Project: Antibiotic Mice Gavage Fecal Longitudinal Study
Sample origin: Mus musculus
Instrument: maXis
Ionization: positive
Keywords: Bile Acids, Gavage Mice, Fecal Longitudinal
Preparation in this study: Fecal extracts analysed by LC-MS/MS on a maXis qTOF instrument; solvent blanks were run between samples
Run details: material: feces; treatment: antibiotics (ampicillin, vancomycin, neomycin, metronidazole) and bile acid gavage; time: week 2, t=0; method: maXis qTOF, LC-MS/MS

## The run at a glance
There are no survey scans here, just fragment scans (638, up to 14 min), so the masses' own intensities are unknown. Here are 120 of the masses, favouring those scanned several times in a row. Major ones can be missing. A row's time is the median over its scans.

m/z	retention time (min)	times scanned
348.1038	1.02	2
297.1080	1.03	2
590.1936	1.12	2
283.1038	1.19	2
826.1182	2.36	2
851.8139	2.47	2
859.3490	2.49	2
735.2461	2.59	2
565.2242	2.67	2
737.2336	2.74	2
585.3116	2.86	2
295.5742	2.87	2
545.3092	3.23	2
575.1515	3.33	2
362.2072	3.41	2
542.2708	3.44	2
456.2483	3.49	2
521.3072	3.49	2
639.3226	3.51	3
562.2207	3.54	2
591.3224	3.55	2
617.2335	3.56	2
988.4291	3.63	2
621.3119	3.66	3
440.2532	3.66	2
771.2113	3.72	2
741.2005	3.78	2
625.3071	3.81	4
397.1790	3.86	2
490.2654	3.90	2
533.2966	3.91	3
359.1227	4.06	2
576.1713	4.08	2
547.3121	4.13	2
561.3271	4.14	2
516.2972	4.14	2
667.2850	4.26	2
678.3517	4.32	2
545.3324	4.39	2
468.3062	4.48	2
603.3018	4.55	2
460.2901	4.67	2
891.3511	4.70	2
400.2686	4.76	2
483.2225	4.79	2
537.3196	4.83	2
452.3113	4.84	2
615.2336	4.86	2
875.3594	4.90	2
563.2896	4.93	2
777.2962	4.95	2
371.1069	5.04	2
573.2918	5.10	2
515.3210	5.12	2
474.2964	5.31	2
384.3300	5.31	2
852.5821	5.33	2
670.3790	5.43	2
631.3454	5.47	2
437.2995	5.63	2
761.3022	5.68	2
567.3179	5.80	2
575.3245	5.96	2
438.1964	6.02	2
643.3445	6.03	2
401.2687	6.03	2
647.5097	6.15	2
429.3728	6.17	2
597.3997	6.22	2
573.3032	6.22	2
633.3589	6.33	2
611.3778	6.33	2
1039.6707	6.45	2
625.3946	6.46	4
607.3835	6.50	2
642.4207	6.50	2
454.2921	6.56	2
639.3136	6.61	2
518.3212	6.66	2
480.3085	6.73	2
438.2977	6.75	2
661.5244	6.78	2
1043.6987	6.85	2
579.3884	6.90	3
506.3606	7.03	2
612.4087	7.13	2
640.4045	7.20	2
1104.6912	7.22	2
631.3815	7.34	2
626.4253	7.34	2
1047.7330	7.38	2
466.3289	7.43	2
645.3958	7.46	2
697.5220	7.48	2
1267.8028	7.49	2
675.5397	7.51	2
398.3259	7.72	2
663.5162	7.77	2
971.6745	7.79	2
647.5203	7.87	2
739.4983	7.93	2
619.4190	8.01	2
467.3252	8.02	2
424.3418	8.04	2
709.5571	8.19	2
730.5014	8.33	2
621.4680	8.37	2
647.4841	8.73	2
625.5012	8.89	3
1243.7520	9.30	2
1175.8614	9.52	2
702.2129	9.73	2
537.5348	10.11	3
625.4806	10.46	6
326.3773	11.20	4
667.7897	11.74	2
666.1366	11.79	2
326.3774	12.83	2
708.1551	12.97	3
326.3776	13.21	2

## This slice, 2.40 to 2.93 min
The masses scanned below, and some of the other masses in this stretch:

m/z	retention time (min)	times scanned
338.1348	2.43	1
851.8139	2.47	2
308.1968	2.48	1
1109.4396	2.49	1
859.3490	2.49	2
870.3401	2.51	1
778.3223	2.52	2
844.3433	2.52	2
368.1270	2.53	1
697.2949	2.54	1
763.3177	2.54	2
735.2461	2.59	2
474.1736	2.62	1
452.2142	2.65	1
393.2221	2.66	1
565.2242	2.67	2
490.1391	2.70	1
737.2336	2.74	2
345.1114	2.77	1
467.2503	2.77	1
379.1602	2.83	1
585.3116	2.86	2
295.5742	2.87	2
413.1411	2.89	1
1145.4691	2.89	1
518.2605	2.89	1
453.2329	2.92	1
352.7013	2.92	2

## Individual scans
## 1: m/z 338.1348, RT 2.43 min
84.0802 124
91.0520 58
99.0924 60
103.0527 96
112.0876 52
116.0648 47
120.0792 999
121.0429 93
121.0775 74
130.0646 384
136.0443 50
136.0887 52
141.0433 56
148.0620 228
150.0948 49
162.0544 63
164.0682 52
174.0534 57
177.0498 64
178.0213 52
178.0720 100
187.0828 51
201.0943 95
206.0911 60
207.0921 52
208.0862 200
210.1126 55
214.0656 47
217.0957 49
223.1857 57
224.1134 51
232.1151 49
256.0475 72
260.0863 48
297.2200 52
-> Tentative composition C15H20N3O6+. A better scan would help confirm this.

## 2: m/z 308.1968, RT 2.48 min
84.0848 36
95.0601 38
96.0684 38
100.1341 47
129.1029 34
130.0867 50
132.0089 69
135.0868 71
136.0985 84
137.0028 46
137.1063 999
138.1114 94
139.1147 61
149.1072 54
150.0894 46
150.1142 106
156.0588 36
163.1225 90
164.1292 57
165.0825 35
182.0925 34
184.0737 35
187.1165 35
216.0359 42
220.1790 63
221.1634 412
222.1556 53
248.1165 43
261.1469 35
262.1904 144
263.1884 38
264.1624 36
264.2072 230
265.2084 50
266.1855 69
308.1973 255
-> The ion is C16H26N3O3+. A better scan would help confirm this.

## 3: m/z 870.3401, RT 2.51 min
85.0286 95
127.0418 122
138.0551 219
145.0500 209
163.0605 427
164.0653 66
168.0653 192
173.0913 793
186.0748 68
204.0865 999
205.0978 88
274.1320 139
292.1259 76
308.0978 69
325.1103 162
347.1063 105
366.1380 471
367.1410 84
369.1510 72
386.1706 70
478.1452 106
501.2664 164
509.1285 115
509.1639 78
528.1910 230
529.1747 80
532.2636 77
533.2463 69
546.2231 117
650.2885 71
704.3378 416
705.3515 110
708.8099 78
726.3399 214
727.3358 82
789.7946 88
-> Tentative composition C40H56NO20+.
Annotated peaks:
85.0286: C4H5O2+
127.0418: C9H5N+•
138.0551: C7H8NO2+
145.0500: C6H9O4+
163.0605: C6H11O5+
168.0653: C8H10NO3+
204.0865: C8H14NO5+
308.0978: C11H18NO9+
325.1103: C22H15NO2+•
347.1063: C25H15O2+
366.1380: C14H24NO10+
478.1452: C33H20NO3+
509.1285: C23H25O13+
509.1639: C24H29O12+
528.1910: C20H34NO15+
529.1747: C20H33O16+
650.2885: C25H48NO18+
704.3378: C37H52O13+•
727.3358: C39H51O13+ (CH5NO7 lost)

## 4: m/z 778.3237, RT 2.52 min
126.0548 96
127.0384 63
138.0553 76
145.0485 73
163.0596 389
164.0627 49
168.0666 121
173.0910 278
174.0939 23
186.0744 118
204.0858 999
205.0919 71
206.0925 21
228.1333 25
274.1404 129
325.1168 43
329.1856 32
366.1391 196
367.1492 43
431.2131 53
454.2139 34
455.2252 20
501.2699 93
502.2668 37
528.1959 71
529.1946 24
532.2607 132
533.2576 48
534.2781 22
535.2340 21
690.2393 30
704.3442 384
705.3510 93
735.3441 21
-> By mass alone: 138.0553 C7H8NO2+, 126.0548 C6H8NO2+.

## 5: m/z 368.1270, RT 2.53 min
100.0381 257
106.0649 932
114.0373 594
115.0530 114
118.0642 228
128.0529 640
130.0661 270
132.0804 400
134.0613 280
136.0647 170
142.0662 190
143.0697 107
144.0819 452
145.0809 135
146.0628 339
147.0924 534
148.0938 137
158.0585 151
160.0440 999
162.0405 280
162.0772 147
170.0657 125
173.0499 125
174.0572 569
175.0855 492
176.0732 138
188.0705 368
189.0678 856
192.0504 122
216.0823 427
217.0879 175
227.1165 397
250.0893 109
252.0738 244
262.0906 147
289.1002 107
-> Ion C16H22N3O5S+, likely [M+H]+ of C16H21N3O5S; structure open. Likely class: Carboxylic acids and derivatives.
Annotated peaks:
106.0649: C7H8N+
114.0373: C5H8NS+
118.0642: C8H8N+
128.0529: C6H10NS+
132.0804: C9H10N+
143.0697: C7H11O3+
146.0628: C6H12NOS+
147.0924: C9H11N2+
162.0405: C5H8NO5+
176.0732: C7H14NO2S+ (C9H8N2O3 lost)
188.0705: C11H10NO2+ (C5H12N2O3S lost)
250.0893: C13H16NO2S+ (C3H6N2O3 lost)
252.0738: C11H12N2O5+•
262.0906: C14H16NO2S+ (C2H6N2O3 lost)
289.1002: C15H17N2O2S+ (CH5NO3 lost)
Possible structures for C16H21N3O5S [M+H]+ (probability):
CC1(C)SC(C(NC(=O)C(N)c2ccccc2)C(=O)O)NC1C(=O)O, p=48%
other, p=52%

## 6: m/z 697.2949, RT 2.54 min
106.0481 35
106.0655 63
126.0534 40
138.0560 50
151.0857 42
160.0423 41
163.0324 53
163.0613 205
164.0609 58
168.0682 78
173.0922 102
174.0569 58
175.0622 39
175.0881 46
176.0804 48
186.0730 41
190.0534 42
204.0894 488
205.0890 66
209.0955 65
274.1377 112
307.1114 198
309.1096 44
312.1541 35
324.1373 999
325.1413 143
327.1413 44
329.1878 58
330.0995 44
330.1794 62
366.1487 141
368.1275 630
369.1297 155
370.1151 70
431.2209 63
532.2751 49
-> By mass alone: 173.0922 C7H13N2O3+, 106.0655 C7H8N+.

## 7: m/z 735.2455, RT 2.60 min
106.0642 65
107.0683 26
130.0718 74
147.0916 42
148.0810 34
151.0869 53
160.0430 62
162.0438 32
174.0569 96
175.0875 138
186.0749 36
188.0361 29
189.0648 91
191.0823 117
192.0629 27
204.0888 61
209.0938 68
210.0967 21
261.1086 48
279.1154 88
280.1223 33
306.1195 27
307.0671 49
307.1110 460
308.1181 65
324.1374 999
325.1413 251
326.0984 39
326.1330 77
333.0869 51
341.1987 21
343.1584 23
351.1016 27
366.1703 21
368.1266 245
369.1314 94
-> Appears at about the same time as scan 5, and the two masses fit one molecule, C16H21N3O5S, as [M+H]+ there and [2M+H]+ here. That would make the ion C32H43N6O10S2+.
Annotated peaks:
106.0642: C7H8N+
147.0916: C9H11N2+
151.0869: C8H11N2O+
160.0430: C6H10NO2S+
175.0875: C10H11N2O+
191.0823: C10H11N2O2+
204.0888: C9H10N5O+
279.1154: C14H19N2O2S+

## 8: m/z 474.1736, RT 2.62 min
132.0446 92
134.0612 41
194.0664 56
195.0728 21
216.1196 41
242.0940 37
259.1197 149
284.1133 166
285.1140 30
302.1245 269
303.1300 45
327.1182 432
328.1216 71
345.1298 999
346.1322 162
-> [M+H]+ of C20H23N7O7, probably Folinic acid, Nc1nc(=O)c2c([nH]1)NCC(CNc1ccc(C(=O)NC(CCC(=O)O)C(=O)O)cc1)N2C=O. Likely class: Carboxylic acids and derivatives.
Annotated peaks:
132.0446: C8H6NO+
259.1197: C13H15N4O2+
327.1182: C14H19N2O7+ (C6H5N5 lost)
345.1298: C15H17N6O4+ (C5H7NO3 lost)
Possible structures for C20H23N7O7 [M+H]+ (probability):
Folinic acid, Nc1nc(=O)c2c([nH]1)NCC(CNc1ccc(C(=O)NC(CCC(=O)O)C(=O)O)cc1)N2C=O, p=75%
CN1C(=O)c2nc(N)nc(=O)n2CC1CNc1ccc(C(=O)NC(CCC(=O)O)C(=O)O)cc1, p=5%
10-Formyltetrahydrofolate, Nc1nc2c(c(=O)[nH]1)NC(CN(C=O)c1ccc(C(=O)NC(CCC(=O)O)C(=O)O)cc1)CN2, p=3%
other, p=17%

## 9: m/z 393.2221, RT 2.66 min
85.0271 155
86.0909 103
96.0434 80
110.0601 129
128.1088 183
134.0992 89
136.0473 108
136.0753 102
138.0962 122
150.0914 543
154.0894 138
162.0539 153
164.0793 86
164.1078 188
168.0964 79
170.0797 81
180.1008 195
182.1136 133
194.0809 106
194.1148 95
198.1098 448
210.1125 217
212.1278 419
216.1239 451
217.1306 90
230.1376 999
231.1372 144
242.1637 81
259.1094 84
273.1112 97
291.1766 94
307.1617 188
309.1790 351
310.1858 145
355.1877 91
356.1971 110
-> By mass alone: 150.0914 C9H12NO+, 110.0601 C6H8NO+.

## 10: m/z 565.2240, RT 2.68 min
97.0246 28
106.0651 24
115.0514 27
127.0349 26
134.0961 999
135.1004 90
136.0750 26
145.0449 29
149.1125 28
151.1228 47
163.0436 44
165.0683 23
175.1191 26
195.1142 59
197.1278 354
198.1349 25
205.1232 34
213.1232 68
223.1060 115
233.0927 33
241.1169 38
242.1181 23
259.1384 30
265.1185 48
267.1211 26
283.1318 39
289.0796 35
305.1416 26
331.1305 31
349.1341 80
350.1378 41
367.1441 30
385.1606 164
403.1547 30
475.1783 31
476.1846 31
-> Neutral losses: C6H12O6 to 385.1606. By mass alone: 134.0961 C9H12N+.

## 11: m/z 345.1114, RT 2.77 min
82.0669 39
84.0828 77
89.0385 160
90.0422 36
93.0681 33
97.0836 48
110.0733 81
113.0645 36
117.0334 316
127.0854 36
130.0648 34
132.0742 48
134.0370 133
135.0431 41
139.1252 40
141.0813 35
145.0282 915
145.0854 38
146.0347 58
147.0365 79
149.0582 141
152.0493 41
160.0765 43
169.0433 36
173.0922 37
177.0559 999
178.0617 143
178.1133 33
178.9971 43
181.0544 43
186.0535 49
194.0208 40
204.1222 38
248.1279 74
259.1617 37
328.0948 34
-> Tentative composition C19H18FO5+. A better scan would help confirm this.
Annotated peaks:
89.0385: C7H5+
117.0334: C8H5O+
145.0282: C9H5O2+
177.0559: C7H10FO4+ (C12H8O lost)
Possible structures for C19H17FO5 [M+H]+ (probability):
COc1cc(C=CC(=O)OC(C)C(=O)c2ccc(F)cc2)ccc1O, p=17%
other, p=83%

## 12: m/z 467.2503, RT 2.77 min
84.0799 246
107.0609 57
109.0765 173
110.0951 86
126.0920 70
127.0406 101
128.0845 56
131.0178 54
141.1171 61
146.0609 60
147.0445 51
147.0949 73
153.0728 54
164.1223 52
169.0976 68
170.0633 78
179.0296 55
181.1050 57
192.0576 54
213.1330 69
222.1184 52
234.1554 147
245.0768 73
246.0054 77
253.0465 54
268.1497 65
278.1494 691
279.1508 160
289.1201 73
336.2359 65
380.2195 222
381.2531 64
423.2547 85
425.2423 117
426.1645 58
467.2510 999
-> By mass alone: 126.0920 C7H12NO+, 109.0765 C6H9N2+, 107.0609 C6H7N2+.

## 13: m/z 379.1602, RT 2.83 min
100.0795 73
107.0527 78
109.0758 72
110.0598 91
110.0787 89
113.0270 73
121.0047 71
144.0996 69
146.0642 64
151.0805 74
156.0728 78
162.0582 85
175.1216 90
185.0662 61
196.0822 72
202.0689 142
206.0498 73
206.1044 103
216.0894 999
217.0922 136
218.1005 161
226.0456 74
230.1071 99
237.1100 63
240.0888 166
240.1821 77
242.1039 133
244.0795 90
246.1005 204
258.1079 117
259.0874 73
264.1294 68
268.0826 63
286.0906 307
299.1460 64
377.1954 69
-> By mass alone: 110.0598 C6H8NO+, 109.0758 C6H9N2+.

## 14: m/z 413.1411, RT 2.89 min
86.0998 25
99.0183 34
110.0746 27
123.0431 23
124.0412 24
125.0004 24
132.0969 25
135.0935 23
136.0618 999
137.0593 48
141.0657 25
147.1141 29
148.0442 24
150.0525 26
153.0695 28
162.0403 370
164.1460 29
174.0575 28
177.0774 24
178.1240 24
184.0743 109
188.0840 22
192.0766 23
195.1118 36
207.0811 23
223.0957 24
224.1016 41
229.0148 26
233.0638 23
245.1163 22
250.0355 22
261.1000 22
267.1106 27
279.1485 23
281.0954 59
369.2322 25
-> [M+H]+ of C15H20N6O8, probably N6-Threonylcarbamoyladenosine, CC(O)C(NC(=O)Nc1ncnc2c1ncn2C1OC(CO)C(O)C1O)C(=O)O. Likely class: Purine nucleosides.
Annotated peaks:
136.0618: C5H6N5+ protonated adenine
137.0593: C8H9O2+
Possible structures for C15H20N6O8 [M+H]+ (probability):
N6-Threonylcarbamoyladenosine, CC(O)C(NC(=O)Nc1ncnc2c1ncn2C1OC(CO)C(O)C1O)C(=O)O, p=79%
other, p=21%

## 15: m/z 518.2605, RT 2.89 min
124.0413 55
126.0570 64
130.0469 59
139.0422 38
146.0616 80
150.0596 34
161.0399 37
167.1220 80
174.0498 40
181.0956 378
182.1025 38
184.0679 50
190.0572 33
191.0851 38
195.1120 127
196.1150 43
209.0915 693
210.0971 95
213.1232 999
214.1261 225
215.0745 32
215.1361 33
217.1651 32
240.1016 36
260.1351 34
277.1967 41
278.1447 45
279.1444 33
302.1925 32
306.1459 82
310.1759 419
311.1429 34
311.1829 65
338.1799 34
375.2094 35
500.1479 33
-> Tentative composition C25H36N5O7+.
Annotated peaks:
181.0956: C7H11N5O+•
195.1120: C10H15N2O2+
209.0915: C10H13N2O3+
213.1232: C10H17N2O3+
278.1447: C9H20N5O5+
310.1759: C15H24N3O4+

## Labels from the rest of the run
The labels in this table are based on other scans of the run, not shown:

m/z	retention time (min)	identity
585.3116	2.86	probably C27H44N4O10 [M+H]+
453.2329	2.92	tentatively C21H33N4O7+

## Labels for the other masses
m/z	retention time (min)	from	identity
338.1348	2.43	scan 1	tentatively C15H20N3O6+
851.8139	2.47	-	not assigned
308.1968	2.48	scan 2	probably C16H26N3O3+
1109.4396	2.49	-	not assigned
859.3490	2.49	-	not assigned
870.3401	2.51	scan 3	tentatively C40H56NO20+
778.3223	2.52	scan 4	not assigned
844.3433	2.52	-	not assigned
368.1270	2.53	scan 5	probably C16H21N3O5S [M+H]+
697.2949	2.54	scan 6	not assigned
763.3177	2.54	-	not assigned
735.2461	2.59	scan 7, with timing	probably [2M+H]+ of the molecule that gives 368.1270 (C16H21N3O5S)
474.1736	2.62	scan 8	likely Folinic acid, C20H23N7O7 [M+H]+
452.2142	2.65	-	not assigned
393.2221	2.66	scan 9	not assigned
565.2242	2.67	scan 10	not assigned
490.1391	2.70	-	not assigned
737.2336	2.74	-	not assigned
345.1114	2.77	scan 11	tentatively C19H18FO5+
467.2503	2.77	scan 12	not assigned
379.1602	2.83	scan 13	not assigned
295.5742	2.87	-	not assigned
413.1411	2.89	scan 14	likely N6-Threonylcarbamoyladenosine, C15H20N6O8 [M+H]+
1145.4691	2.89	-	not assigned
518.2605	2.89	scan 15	tentatively C25H36N5O7+
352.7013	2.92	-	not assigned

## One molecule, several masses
- At 2.53 min, 2 masses probably come from one molecule, C16H21N3O5S: 368.1270 [M+H]+ and 735.2461 [2M+H]+.